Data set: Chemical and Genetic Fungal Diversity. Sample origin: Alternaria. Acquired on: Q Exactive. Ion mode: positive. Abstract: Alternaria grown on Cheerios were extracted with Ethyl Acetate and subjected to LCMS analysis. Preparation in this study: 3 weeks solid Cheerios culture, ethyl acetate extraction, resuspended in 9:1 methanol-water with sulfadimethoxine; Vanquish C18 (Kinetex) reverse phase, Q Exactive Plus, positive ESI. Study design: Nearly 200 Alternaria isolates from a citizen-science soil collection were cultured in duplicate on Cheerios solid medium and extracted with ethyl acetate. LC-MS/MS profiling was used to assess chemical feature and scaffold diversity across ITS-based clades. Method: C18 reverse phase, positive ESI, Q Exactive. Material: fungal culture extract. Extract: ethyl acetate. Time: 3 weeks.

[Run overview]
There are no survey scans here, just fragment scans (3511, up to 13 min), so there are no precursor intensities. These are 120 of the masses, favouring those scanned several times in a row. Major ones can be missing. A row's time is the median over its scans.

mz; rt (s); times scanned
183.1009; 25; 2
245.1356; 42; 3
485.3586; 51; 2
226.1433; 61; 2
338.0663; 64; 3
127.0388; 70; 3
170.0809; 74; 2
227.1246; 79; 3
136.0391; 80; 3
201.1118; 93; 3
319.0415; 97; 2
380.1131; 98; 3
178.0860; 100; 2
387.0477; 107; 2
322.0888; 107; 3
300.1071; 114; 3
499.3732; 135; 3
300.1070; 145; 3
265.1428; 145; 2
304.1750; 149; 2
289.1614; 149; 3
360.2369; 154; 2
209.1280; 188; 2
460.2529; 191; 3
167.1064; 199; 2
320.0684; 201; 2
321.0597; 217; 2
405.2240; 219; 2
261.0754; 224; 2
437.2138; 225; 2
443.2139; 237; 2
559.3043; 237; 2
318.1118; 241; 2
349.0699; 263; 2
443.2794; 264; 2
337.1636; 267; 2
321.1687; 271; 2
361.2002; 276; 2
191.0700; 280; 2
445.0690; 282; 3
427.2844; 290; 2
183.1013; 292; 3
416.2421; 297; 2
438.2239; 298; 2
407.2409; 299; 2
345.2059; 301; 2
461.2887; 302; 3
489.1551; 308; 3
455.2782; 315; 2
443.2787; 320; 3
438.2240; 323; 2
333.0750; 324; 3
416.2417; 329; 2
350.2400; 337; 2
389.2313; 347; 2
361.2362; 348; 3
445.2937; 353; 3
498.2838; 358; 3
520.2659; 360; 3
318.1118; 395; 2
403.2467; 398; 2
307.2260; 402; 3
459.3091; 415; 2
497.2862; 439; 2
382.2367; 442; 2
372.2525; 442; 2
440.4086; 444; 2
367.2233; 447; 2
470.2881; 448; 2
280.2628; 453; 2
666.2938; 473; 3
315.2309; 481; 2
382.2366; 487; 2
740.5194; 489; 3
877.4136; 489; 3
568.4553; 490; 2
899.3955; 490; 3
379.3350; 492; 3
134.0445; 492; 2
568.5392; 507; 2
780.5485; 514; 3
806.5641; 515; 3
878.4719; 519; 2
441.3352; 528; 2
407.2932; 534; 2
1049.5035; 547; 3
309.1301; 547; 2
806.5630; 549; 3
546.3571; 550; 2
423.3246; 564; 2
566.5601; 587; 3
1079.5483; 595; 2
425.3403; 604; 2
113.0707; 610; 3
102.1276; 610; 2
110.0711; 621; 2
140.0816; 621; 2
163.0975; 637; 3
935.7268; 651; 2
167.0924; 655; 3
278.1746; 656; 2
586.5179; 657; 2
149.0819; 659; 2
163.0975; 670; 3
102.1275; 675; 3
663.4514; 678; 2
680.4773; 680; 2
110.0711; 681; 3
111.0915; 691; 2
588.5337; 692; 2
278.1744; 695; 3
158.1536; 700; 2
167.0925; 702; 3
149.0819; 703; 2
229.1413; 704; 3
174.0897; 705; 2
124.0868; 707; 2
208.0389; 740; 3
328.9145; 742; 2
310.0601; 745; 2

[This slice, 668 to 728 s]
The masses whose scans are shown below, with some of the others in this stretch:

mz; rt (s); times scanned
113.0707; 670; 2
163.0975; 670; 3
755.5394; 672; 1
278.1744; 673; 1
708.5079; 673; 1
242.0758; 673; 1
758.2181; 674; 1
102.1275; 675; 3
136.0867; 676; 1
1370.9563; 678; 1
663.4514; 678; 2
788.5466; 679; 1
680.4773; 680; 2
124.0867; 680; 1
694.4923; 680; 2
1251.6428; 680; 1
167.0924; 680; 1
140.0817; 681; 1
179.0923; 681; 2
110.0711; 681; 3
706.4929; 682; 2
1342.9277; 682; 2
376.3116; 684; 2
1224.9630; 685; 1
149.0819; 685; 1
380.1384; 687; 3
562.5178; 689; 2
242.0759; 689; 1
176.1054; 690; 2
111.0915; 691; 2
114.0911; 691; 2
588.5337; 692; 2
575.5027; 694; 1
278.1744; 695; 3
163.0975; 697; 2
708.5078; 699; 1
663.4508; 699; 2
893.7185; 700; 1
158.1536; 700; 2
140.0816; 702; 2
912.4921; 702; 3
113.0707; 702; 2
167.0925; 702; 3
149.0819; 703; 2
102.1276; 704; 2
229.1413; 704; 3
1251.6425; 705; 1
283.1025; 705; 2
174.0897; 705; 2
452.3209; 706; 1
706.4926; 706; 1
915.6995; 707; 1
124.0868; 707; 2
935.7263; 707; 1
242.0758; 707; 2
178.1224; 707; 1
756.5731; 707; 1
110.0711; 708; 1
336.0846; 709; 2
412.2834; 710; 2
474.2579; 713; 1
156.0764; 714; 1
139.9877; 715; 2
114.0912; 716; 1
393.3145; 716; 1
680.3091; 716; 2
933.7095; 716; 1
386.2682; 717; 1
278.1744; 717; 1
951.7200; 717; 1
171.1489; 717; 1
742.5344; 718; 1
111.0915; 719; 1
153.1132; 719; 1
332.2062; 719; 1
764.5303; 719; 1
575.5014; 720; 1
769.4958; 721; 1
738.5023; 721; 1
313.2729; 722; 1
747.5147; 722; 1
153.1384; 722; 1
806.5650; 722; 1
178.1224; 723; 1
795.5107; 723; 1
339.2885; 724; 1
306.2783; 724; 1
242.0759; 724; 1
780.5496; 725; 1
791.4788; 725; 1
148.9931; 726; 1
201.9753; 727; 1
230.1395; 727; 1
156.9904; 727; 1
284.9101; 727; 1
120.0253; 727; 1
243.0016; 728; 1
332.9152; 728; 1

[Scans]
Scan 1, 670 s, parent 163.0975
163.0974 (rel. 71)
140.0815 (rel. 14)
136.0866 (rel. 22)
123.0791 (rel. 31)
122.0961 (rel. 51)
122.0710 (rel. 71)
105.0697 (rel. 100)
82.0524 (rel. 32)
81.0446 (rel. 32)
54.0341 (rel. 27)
Ion formula C8H11N4+; adduct and structure open. (p = 1.00).
Peak formulas, by exact mass: 54.0341 C3H4N+ | 81.0446 C4H5N2+ (loss of C4H6N2) | 122.0710 C6H8N3+ (loss of C2H3N) | 123.0791 C6H9N3+• | 136.0866 C7H10N3+ (loss of HCN) | 163.0974 C8H11N4+ (precursor)

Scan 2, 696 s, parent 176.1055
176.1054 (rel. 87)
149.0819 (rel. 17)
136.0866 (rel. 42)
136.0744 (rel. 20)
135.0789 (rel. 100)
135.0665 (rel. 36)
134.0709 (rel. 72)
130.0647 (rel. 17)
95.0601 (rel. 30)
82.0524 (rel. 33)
Precursor loses C2H6O to 130.0647. By mass alone: 149.0819 C7H9N4+, 136.0866 C7H10N3+, 135.0665 C6H7N4+, 134.0709 C7H8N3+, 130.0647 C9H8N+.

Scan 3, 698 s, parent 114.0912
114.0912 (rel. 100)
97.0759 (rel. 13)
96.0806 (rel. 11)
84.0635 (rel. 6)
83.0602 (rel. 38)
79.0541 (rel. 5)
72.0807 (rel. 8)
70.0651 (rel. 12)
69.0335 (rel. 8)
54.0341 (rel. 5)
Ion C6H12NO+, likely [M+H]+ of C6H11NO; structure open.

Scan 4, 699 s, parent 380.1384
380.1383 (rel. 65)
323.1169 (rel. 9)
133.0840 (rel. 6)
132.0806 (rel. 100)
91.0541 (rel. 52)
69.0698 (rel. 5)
Likely Benzomalvin B, CN1C(=O)c2ccccc2-n2c(nc3ccccc3c2=O)C1=Cc1ccccc1 (C24H17N3O2, [M+H]+). (p = 0.73).
Candidates for C24H17N3O2 [M+H]+, with the chance of each: Benzomalvin B, CN1C(=O)c2ccccc2-n2c(nc3ccccc3c2=O)C1=Cc1ccccc1, p=0.73 | other, p=0.27
Peak formulas, by exact mass: 91.0541 C7H7+ benzyl/tropylium | 132.0806 C9H10N+ | 323.1169 C22H15N2O+ (loss of C2H3NO) | 380.1383 C24H18N3O2+ (precursor)

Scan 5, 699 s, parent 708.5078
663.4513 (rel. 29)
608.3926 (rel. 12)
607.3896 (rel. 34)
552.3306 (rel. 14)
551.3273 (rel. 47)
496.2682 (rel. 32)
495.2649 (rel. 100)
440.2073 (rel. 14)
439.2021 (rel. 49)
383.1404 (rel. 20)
Candidate ion formulas, none certain: C46H66N3O3+ 0.19. Precursor loses C2H7N to 663.4513.

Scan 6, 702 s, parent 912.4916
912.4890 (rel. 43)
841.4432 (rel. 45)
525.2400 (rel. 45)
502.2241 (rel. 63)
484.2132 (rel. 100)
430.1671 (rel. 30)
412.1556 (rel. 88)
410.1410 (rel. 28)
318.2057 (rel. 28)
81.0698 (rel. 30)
By mass alone: 81.0698 C6H9+.

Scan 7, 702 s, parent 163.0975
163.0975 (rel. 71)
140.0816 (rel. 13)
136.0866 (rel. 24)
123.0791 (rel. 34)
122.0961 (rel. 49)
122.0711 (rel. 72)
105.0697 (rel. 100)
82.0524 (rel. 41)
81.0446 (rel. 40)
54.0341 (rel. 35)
Ion formula C8H11N4+; adduct and structure open. (p = 1.00).
Peak formulas, by exact mass: 54.0341 C3H4N+ | 81.0446 C4H5N2+ (loss of C4H6N2) | 122.0711 C6H8N3+ (loss of C2H3N) | 123.0791 C6H9N3+• | 136.0866 C7H10N3+ (loss of HCN) | 163.0975 C8H11N4+ (precursor)

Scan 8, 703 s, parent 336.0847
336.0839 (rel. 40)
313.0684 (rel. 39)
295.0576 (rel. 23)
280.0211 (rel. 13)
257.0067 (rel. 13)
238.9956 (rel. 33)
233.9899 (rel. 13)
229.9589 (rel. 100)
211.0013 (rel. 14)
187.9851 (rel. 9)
Precursor loses C4H8 to 280.0211.

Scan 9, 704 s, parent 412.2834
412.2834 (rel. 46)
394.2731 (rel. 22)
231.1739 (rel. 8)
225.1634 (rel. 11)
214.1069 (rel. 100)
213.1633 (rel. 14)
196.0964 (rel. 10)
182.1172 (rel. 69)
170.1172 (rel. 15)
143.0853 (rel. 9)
Ion formula C26H38NO3+; adduct and structure open. (p = 0.99).
Peak formulas, by exact mass: 143.0853 C11H11+ | 170.1172 C9H16NO2+ | 182.1172 C10H16NO2+ | 196.0964 C10H14NO3+ | 213.1633 C16H21+ | 225.1634 C17H21+ | 231.1739 C16H23O+ | 394.2731 C26H36NO2+ (loss of H2O) | 412.2834 C26H38NO3+ (precursor)

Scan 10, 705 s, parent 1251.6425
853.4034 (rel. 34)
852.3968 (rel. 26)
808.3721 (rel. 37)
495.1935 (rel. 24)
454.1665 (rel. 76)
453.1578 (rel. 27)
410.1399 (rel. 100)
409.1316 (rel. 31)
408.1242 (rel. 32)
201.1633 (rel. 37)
No confident match or formula.

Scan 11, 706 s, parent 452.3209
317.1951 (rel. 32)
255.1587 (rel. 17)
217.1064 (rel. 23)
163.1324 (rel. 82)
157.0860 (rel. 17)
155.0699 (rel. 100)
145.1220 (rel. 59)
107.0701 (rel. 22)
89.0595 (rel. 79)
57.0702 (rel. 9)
Likely Bis[2-(2-butoxyethoxy)ethyl] hexandioate, CCCCOCCOCCOC(=O)CCCCC(=O)OCCOCCOCCCC (C22H42O8, [M+NH4]+). (p = 0.70).
Candidates for C22H42O8 [M+NH4]+, with the chance of each: Bis[2-(2-butoxyethoxy)ethyl] hexandioate, CCCCOCCOCCOC(=O)CCCCC(=O)OCCOCCOCCCC, p=0.70 | bis[2-(2-butoxyethoxy)ethyl] 2-propylpropanedioate, CCCCOCCOCCOC(=O)C(CCC)C(=O)OCCOCCOCCCC, p=0.03 | other, p=0.27
Peak formulas, by exact mass: 57.0702 C4H9+ | 89.0595 C4H9O2+ | 107.0701 C4H11O3+ | 145.1220 C8H17O2+ | 155.0699 C8H11O3+ | 157.0860 C8H13O3+ | 163.1324 C8H19O3+ | 217.1064 C10H17O5+

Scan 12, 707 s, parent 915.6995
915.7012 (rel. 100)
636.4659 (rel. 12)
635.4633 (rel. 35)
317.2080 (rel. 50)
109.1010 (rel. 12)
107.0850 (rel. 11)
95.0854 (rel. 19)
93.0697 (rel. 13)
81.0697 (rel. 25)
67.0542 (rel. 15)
Ion C57H96NaO7+, likely [M+Na]+ of C57H96O7; structure open. (p = 0.77).
Peak formulas, by exact mass: 67.0542 C5H7+ | 81.0697 C6H9+ | 93.0697 C7H9+ | 95.0854 C7H11+ | 107.0850 C8H11+ | 109.1010 C8H13+ | 317.2080 C18H30NaO3+ | 635.4633 C39H64NaO5+ | 915.7012 C57H96NaO7+ (precursor)

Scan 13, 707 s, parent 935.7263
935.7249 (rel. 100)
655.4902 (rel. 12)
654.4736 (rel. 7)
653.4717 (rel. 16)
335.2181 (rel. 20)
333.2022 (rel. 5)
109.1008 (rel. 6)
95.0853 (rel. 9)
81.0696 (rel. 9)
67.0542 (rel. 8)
Tentative composition C57H100NaO8+.
Peak formulas, by exact mass: 67.0542 C5H7+ | 81.0696 C6H9+ | 95.0853 C7H11+ | 109.1008 C8H13+ | 333.2022 C18H30NaO4+ | 335.2181 C18H32NaO4+ | 653.4717 C39H66NaO6+ | 935.7249 C57H100NaO8+ (precursor)

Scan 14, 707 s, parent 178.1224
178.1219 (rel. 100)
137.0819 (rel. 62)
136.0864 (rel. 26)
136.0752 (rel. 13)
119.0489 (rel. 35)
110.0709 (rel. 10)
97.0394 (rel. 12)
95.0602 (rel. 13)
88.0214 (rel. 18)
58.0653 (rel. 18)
Ion formula C11H16NO+; adduct and structure open.

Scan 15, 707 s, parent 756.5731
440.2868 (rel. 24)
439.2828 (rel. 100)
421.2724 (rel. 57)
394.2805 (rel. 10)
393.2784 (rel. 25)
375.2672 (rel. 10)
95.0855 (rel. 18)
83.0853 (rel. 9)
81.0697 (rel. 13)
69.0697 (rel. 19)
By mass alone: 95.0855 C7H11+, 83.0853 C6H11+, 81.0697 C6H9+, 69.0697 C5H9+.

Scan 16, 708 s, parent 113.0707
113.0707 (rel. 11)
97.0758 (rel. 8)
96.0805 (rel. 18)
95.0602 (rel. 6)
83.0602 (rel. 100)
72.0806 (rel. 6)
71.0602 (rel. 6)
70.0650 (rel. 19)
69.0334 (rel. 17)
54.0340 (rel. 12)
Ion C5H9N2O+, likely [M+H]+ of C5H8N2O; structure open. (p = 0.76).
Peak formulas, by exact mass: 54.0340 C3H4N+ (loss of C2H5NO) | 69.0334 C4H5O+ (loss of CH4N2) | 70.0650 C4H8N+ (loss of HNCO) | 71.0602 C3H7N2+ (loss of C2H2O) | 83.0602 C4H7N2+ (loss of CH2O) | 95.0602 C5H7N2+ (loss of H2O) | 113.0707 C5H9N2O+ (precursor)

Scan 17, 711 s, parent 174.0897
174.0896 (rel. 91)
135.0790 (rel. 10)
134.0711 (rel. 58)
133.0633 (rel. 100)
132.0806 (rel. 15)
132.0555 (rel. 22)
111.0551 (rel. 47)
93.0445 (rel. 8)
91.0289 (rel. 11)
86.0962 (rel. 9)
By mass alone: 134.0711 C7H8N3+, 132.0806 C9H10N+, 132.0555 C7H6N3+, 86.0962 C5H12N+.

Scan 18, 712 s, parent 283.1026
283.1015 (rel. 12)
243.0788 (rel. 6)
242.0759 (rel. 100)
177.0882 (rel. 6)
Candidate ion formulas, none certain: C11H15N4O5+ 0.59; C14H20ClN2S+ 0.11. The first would be C11H14N4O5 as [M+H]+.

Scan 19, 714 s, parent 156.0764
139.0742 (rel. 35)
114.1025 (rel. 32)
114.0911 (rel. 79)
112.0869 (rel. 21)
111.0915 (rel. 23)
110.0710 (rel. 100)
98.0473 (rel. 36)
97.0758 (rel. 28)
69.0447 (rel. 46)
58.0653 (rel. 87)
[M+H]+ of C6H9N3O2; best candidate, uncertain: histidine, NC(Cc1c[nH]cn1)C(=O)O. (p = 0.58).
Candidates for C6H9N3O2 [M+H]+, with the chance of each: histidine, NC(Cc1c[nH]cn1)C(=O)O, p=0.58 | other, p=0.42
Peak formulas, by exact mass: 58.0653 C3H8N+ (loss of C3H2N2O2) | 69.0447 C3H5N2+ (loss of C3H5NO2) | 97.0758 C5H9N2+ (loss of CHNO2) | 110.0710 C5H8N3+ (loss of CH2O2) | 112.0869 C5H10N3+ (loss of CO2) | 139.0742 C6H9N3O+•

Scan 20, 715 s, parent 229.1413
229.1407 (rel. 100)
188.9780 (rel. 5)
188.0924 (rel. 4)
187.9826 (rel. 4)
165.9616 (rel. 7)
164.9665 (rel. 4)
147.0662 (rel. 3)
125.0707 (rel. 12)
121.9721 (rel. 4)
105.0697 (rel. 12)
Tentative composition C10H22NaO4+. Another ion of the same compound would help confirm this.

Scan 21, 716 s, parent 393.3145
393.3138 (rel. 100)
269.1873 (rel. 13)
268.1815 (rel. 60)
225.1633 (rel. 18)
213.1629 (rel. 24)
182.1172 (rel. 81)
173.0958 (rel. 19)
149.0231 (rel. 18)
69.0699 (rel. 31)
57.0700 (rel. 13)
By mass alone: 69.0699 C5H9+, 57.0700 C4H9+.

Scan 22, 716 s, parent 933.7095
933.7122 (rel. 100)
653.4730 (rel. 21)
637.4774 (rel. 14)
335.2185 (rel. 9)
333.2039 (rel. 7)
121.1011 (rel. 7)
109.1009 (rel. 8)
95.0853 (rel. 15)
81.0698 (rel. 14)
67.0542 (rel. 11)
Tentative composition C57H98NaO8+.
Peak formulas, by exact mass: 67.0542 C5H7+ | 81.0698 C6H9+ | 95.0853 C7H11+ | 109.1009 C8H13+ | 121.1011 C9H13+ | 333.2039 C18H30NaO4+ | 335.2185 C18H32NaO4+ | 637.4774 C39H66NaO5+ | 653.4730 C39H66NaO6+ | 933.7122 C57H98NaO8+ (precursor)

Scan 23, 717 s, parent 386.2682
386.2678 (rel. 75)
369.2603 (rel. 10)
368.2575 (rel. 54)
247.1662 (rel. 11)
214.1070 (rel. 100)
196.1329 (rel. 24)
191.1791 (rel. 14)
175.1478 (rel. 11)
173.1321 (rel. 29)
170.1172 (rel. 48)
Ion C24H36NO3+, likely [M+H]+ of C24H35NO3; structure open. (p = 0.92).
Peak formulas, by exact mass: 170.1172 C9H16NO2+ | 173.1321 C13H17+ | 175.1478 C13H19+ | 191.1791 C14H23+ | 196.1329 C11H18NO2+ | 368.2575 C24H34NO2+ (loss of H2O) | 386.2678 C24H36NO3+ (precursor)

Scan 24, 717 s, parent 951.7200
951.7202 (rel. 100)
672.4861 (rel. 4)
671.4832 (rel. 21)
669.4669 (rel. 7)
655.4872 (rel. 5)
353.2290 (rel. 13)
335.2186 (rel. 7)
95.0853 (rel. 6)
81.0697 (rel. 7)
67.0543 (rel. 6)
Tentative composition C57H100NaO9+.
Peak formulas, by exact mass: 67.0543 C5H7+ | 81.0697 C6H9+ | 95.0853 C7H11+ | 335.2186 C18H32NaO4+ | 353.2290 C18H34NaO5+ | 655.4872 C39H68NaO6+ | 669.4669 C39H66NaO7+ | 671.4832 C39H68NaO7+ | 951.7202 C57H100NaO9+ (precursor)

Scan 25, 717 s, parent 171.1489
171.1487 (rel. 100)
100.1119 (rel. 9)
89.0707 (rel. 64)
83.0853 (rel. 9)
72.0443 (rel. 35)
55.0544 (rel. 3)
Ion C9H19N2O+, likely [M+H]+ of C9H18N2O; structure open. (p = 0.89).
Candidates for C9H18N2O [M+H]+, with the chance of each: 3-Cyclohexyl-1,1-dimethylurea, CN(C)C(=O)NC1CCCCC1, p=0.28 | other, p=0.72
Peak formulas, by exact mass: 55.0544 C4H7+ | 72.0443 C3H6NO+ (loss of C6H13N) | 83.0853 C6H11+ (loss of C3H8N2O) | 89.0707 C3H9N2O+ (loss of C6H10) | 100.1119 C6H14N+ (loss of C3H5NO) | 171.1487 C9H19N2O+ (precursor)

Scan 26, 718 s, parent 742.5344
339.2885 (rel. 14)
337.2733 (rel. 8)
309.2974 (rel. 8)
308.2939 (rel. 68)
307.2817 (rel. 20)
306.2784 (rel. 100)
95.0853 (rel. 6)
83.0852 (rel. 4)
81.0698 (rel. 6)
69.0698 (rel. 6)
[M+H]+ of C41H76NO8P; a weak lead is LNAPE 18:1/N-18:2, CCCCCC=CCC=CCCCCCCCC(=O)NCCOP(=O)(O)OCC(O)COC(=O)CCCCCCCC=CCCCCCCCC or something close to it. (p = 0.56).
Peak formulas, by exact mass: 69.0698 C5H9+ | 81.0698 C6H9+ | 83.0852 C6H11+ | 95.0853 C7H11+ | 306.2784 C20H36NO+ | 308.2939 C20H38NO+ | 337.2733 C21H37O3+ | 339.2885 C21H39O3+

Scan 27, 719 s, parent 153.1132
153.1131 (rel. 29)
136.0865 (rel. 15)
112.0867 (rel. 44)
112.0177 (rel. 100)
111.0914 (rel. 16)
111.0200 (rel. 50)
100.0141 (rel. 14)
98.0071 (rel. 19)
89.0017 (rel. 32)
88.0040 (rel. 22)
Ion formula C7H13N4+; adduct and structure open. Much of the strong signal is not assigned to this ion.

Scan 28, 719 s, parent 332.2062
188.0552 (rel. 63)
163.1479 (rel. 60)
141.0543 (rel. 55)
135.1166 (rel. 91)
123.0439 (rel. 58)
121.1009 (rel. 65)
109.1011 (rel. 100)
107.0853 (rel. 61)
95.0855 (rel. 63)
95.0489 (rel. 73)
Tentative composition C16H30NO6+. A better scan would help confirm this. (p = 0.81).
Peak formulas, by exact mass: 95.0489 C6H7O+ | 95.0855 C7H11+ | 107.0853 C8H11+ | 109.1011 C8H13+ | 121.1009 C9H13+ | 123.0439 C7H7O2+ | 135.1166 C10H15+ | 141.0543 C7H9O3+ | 163.1479 C12H19+ | 188.0552 C7H10NO5+

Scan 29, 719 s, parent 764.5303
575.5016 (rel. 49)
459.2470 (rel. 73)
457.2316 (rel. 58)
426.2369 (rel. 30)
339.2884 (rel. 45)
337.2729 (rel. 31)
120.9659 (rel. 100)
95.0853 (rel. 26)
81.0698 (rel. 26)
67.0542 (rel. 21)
By mass alone: 95.0853 C7H11+, 81.0698 C6H9+, 67.0542 C5H7+.

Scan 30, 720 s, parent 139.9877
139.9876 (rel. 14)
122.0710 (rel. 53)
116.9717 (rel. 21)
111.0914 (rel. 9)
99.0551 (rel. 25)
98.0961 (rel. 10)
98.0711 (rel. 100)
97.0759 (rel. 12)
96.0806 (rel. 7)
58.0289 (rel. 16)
No confident match or formula.

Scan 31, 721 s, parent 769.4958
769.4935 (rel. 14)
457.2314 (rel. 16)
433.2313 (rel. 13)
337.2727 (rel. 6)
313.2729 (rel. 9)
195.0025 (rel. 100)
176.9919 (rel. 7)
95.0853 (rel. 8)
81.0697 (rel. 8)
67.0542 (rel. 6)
Ion C40H75NaO10P+, likely [M+Na]+ of C40H75O10P; structure open. A better scan would help confirm this. (p = 0.83).
Peak formulas, by exact mass: 67.0542 C5H7+ | 81.0697 C6H9+ | 95.0853 C7H11+ | 176.9919 C3H7NaO5P+ | 195.0025 C3H9NaO6P+ | 313.2729 C19H37O3+ | 337.2727 C21H37O3+ | 433.2313 C19H39NaO7P+ | 457.2314 C21H39NaO7P+ | 769.4935 C40H75NaO10P+ (precursor)

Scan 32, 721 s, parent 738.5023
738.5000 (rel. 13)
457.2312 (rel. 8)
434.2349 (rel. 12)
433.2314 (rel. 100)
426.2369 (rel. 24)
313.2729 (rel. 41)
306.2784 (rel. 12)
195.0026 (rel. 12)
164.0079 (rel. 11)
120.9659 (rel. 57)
[M+Na]+ of C39H74NO8P; probably LNAPE 16:0/N-18:2, CCCCCC=CCC=CCCCCCCCC(=O)NCCOP(=O)(O)OCC(O)COC(=O)CCCCCCCCCCCCCCC or a near isomer. (p = 0.73).
Peak formulas, by exact mass: 164.0079 C2H8NNaO4P+ | 195.0026 C3H9NaO6P+ | 306.2784 C20H36NO+ | 313.2729 C19H37O3+ | 426.2369 C20H38NNaO5P+ | 433.2314 C19H39NaO7P+ | 457.2312 C21H39NaO7P+ | 738.5000 C39H74NNaO8P+ (precursor)

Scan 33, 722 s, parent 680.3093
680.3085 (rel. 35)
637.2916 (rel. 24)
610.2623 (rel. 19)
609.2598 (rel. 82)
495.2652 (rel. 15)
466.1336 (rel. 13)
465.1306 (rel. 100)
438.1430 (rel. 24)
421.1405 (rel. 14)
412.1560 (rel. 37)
Candidate ion formulas, none certain: C34H50NO11S+ 0.09.

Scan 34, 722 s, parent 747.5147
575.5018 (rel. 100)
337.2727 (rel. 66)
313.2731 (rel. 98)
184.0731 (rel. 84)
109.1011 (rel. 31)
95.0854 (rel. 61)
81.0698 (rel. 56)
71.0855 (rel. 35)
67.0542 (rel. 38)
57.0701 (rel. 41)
Comes out with scan 31, and together they fit one molecule, C40H75O10P, as [M+Na]+ there and [M+H]+ here. Going by this scan only: Candidate ion formulas, none certain: C42H71N2O9+ 0.19. By mass alone: 109.1011 C8H13+, 95.0854 C7H11+, 81.0698 C6H9+, 71.0855 C5H11+, 67.0542 C5H7+, 57.0701 C4H9+.

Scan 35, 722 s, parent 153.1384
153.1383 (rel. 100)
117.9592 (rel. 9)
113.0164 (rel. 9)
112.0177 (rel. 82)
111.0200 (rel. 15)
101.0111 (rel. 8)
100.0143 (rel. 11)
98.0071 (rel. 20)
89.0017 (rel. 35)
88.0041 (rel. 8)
Tentative composition C9H17N2+. Another ion of the same compound would help confirm this. Much of the strong signal is not assigned to this ion.

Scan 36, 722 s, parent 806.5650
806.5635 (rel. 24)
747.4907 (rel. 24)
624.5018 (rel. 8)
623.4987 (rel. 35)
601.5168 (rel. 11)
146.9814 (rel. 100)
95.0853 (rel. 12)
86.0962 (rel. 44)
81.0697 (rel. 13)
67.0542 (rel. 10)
Ion C44H82NNaO8P+, likely [M+Na]+ of C44H82NO8P; structure open. (p = 0.83).
Peak formulas, by exact mass: 67.0542 C5H7+ | 81.0697 C6H9+ | 86.0962 C5H12N+ | 95.0853 C7H11+ | 146.9814 C2H5NaO4P+ | 747.4907 C41H73NaO8P+ (loss of C3H9N) | 806.5635 C44H82NNaO8P+ (precursor)

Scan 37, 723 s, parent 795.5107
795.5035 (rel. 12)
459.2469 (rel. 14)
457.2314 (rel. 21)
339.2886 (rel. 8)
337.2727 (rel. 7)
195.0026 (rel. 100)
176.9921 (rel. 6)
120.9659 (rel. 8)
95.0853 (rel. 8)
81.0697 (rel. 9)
By mass alone: 95.0853 C7H11+, 81.0697 C6H9+.

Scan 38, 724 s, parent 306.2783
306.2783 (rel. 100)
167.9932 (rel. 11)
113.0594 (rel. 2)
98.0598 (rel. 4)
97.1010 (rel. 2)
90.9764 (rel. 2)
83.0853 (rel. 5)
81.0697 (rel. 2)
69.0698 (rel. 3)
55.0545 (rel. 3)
Tentative composition C20H36NO+. (p = 0.73).
Peak formulas, by exact mass: 55.0545 C4H7+ | 69.0698 C5H9+ | 81.0697 C6H9+ | 83.0853 C6H11+ | 97.1010 C7H13+ | 98.0598 C5H8NO+ | 306.2783 C20H36NO+ (precursor)

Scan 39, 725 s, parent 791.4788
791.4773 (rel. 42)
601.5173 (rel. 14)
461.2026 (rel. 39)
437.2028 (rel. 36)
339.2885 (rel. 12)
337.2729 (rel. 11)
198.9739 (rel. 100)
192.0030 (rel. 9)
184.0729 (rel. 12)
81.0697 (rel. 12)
Elutes with scan 31, and the two masses fit one molecule, C40H75O10P, as [M+Na]+ there and [M+2Na-H]+ here. Going by this scan only: By mass alone: 81.0697 C6H9+.

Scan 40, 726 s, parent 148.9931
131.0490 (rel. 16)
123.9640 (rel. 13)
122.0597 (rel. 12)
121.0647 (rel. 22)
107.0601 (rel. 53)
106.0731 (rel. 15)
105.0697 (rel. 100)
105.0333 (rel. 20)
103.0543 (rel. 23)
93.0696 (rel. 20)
Unknown.

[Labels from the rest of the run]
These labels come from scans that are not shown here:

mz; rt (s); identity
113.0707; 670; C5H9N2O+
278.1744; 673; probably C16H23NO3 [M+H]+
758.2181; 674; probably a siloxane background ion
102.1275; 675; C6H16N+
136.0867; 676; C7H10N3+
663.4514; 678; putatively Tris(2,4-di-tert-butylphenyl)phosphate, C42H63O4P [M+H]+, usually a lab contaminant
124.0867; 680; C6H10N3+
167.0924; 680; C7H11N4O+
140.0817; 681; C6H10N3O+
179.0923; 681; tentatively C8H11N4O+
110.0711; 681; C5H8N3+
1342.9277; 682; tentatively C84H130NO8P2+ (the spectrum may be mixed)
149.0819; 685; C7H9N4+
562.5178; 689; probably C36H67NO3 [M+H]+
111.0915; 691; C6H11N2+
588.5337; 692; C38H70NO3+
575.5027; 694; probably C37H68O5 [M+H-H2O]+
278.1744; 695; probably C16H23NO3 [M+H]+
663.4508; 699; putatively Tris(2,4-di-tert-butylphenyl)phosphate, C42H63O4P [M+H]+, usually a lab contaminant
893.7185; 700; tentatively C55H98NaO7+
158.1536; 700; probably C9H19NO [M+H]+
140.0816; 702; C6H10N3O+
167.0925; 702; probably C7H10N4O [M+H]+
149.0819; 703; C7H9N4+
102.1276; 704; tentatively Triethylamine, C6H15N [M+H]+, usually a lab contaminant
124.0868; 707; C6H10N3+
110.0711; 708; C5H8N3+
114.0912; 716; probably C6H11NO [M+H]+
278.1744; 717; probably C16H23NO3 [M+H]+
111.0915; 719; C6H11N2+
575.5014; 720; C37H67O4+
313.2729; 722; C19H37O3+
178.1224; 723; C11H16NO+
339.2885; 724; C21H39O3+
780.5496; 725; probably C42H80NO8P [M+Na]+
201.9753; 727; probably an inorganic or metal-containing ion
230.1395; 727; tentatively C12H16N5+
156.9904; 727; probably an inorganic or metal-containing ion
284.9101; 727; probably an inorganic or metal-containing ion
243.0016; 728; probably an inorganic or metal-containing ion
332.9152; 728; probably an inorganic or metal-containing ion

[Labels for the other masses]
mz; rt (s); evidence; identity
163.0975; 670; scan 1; C8H11N4+
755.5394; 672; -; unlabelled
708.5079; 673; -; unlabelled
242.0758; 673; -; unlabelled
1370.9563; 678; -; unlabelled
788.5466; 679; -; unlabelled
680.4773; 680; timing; probably [M+NH4]+ of the molecule that gives 663.4514 (putatively Tris(2,4-di-tert-butylphenyl)phosphate), usually a lab contaminant
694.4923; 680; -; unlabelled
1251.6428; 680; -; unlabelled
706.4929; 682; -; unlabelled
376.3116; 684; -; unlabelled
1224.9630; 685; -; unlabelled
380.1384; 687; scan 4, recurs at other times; likely Benzomalvin B, C24H17N3O2 [M+H]+ (perhaps background, or a peak's tail)
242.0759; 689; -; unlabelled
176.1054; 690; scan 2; unlabelled
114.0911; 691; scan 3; probably C6H11NO [M+H]+
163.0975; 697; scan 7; C8H11N4+
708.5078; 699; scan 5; unlabelled
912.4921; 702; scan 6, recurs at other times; unlabelled (perhaps background, or a peak's tail)
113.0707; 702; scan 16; probably C5H8N2O [M+H]+
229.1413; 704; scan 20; tentatively C10H22NaO4+
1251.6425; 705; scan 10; unlabelled
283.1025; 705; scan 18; unlabelled
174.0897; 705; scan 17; unlabelled
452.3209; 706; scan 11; likely Bis[2-(2-butoxyethoxy)ethyl] hexandioate, C22H42O8 [M+NH4]+, usually a lab contaminant
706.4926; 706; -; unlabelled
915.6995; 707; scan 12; probably C57H96O7 [M+Na]+
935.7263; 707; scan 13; tentatively C57H100NaO8+
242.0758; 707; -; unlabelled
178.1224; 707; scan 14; probably C11H16NO+
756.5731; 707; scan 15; unlabelled
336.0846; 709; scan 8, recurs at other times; unlabelled (perhaps background, or a peak's tail)
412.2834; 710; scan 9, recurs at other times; C26H38NO3+ (perhaps background, or a peak's tail)
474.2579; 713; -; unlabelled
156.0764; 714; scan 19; tentatively histidine, C6H9N3O2 [M+H]+
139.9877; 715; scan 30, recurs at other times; unlabelled (perhaps background, or a peak's tail)
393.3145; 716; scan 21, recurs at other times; unlabelled (perhaps background, or a peak's tail)
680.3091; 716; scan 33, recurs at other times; unlabelled (perhaps background, or a peak's tail)
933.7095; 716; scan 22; tentatively C57H98NaO8+
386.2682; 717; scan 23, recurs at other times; probably C24H35NO3 [M+H]+ (perhaps background, or a peak's tail)
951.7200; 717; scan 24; tentatively C57H100NaO9+
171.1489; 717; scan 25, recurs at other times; probably C9H18N2O [M+H]+ (perhaps background, or a peak's tail)
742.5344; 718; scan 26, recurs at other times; tentatively LNAPE 18:1/N-18:2 or an isomer, C41H76NO8P [M+H]+ (perhaps background, or a peak's tail)
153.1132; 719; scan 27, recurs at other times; probably C7H13N4+ (the spectrum may be mixed) (perhaps background, or a peak's tail)
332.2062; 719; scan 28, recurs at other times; tentatively C16H30NO6+ (perhaps background, or a peak's tail)
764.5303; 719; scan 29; unlabelled
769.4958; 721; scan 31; probably C40H75O10P [M+Na]+
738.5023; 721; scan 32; likely LNAPE 16:0/N-18:2 or an isomer, C39H74NO8P [M+Na]+
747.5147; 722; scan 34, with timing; probably [M+H]+ of the molecule that gives 769.4958 (C40H75O10P)
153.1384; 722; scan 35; tentatively C9H17N2+ (the spectrum may be mixed)
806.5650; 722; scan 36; probably C44H82NO8P [M+Na]+
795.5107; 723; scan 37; unlabelled
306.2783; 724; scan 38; tentatively C20H36NO+
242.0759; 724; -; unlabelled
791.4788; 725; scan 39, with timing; probably [M+2Na-H]+ of the molecule that gives 769.4958 (C40H75O10P)
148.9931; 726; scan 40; unlabelled
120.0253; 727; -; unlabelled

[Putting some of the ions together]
- At 678 s, 2 masses probably come from one molecule, putatively Tris(2,4-di-tert-butylphenyl)phosphate (C42H63O4P), usually a lab contaminant: 663.4514 [M+H]+ and 680.4773 [M+NH4]+.
- At 721 s, 3 masses probably come from one molecule, C40H75O10P: 769.4958 [M+Na]+, 747.5147 [M+H]+ and 791.4788 [M+2Na-H]+.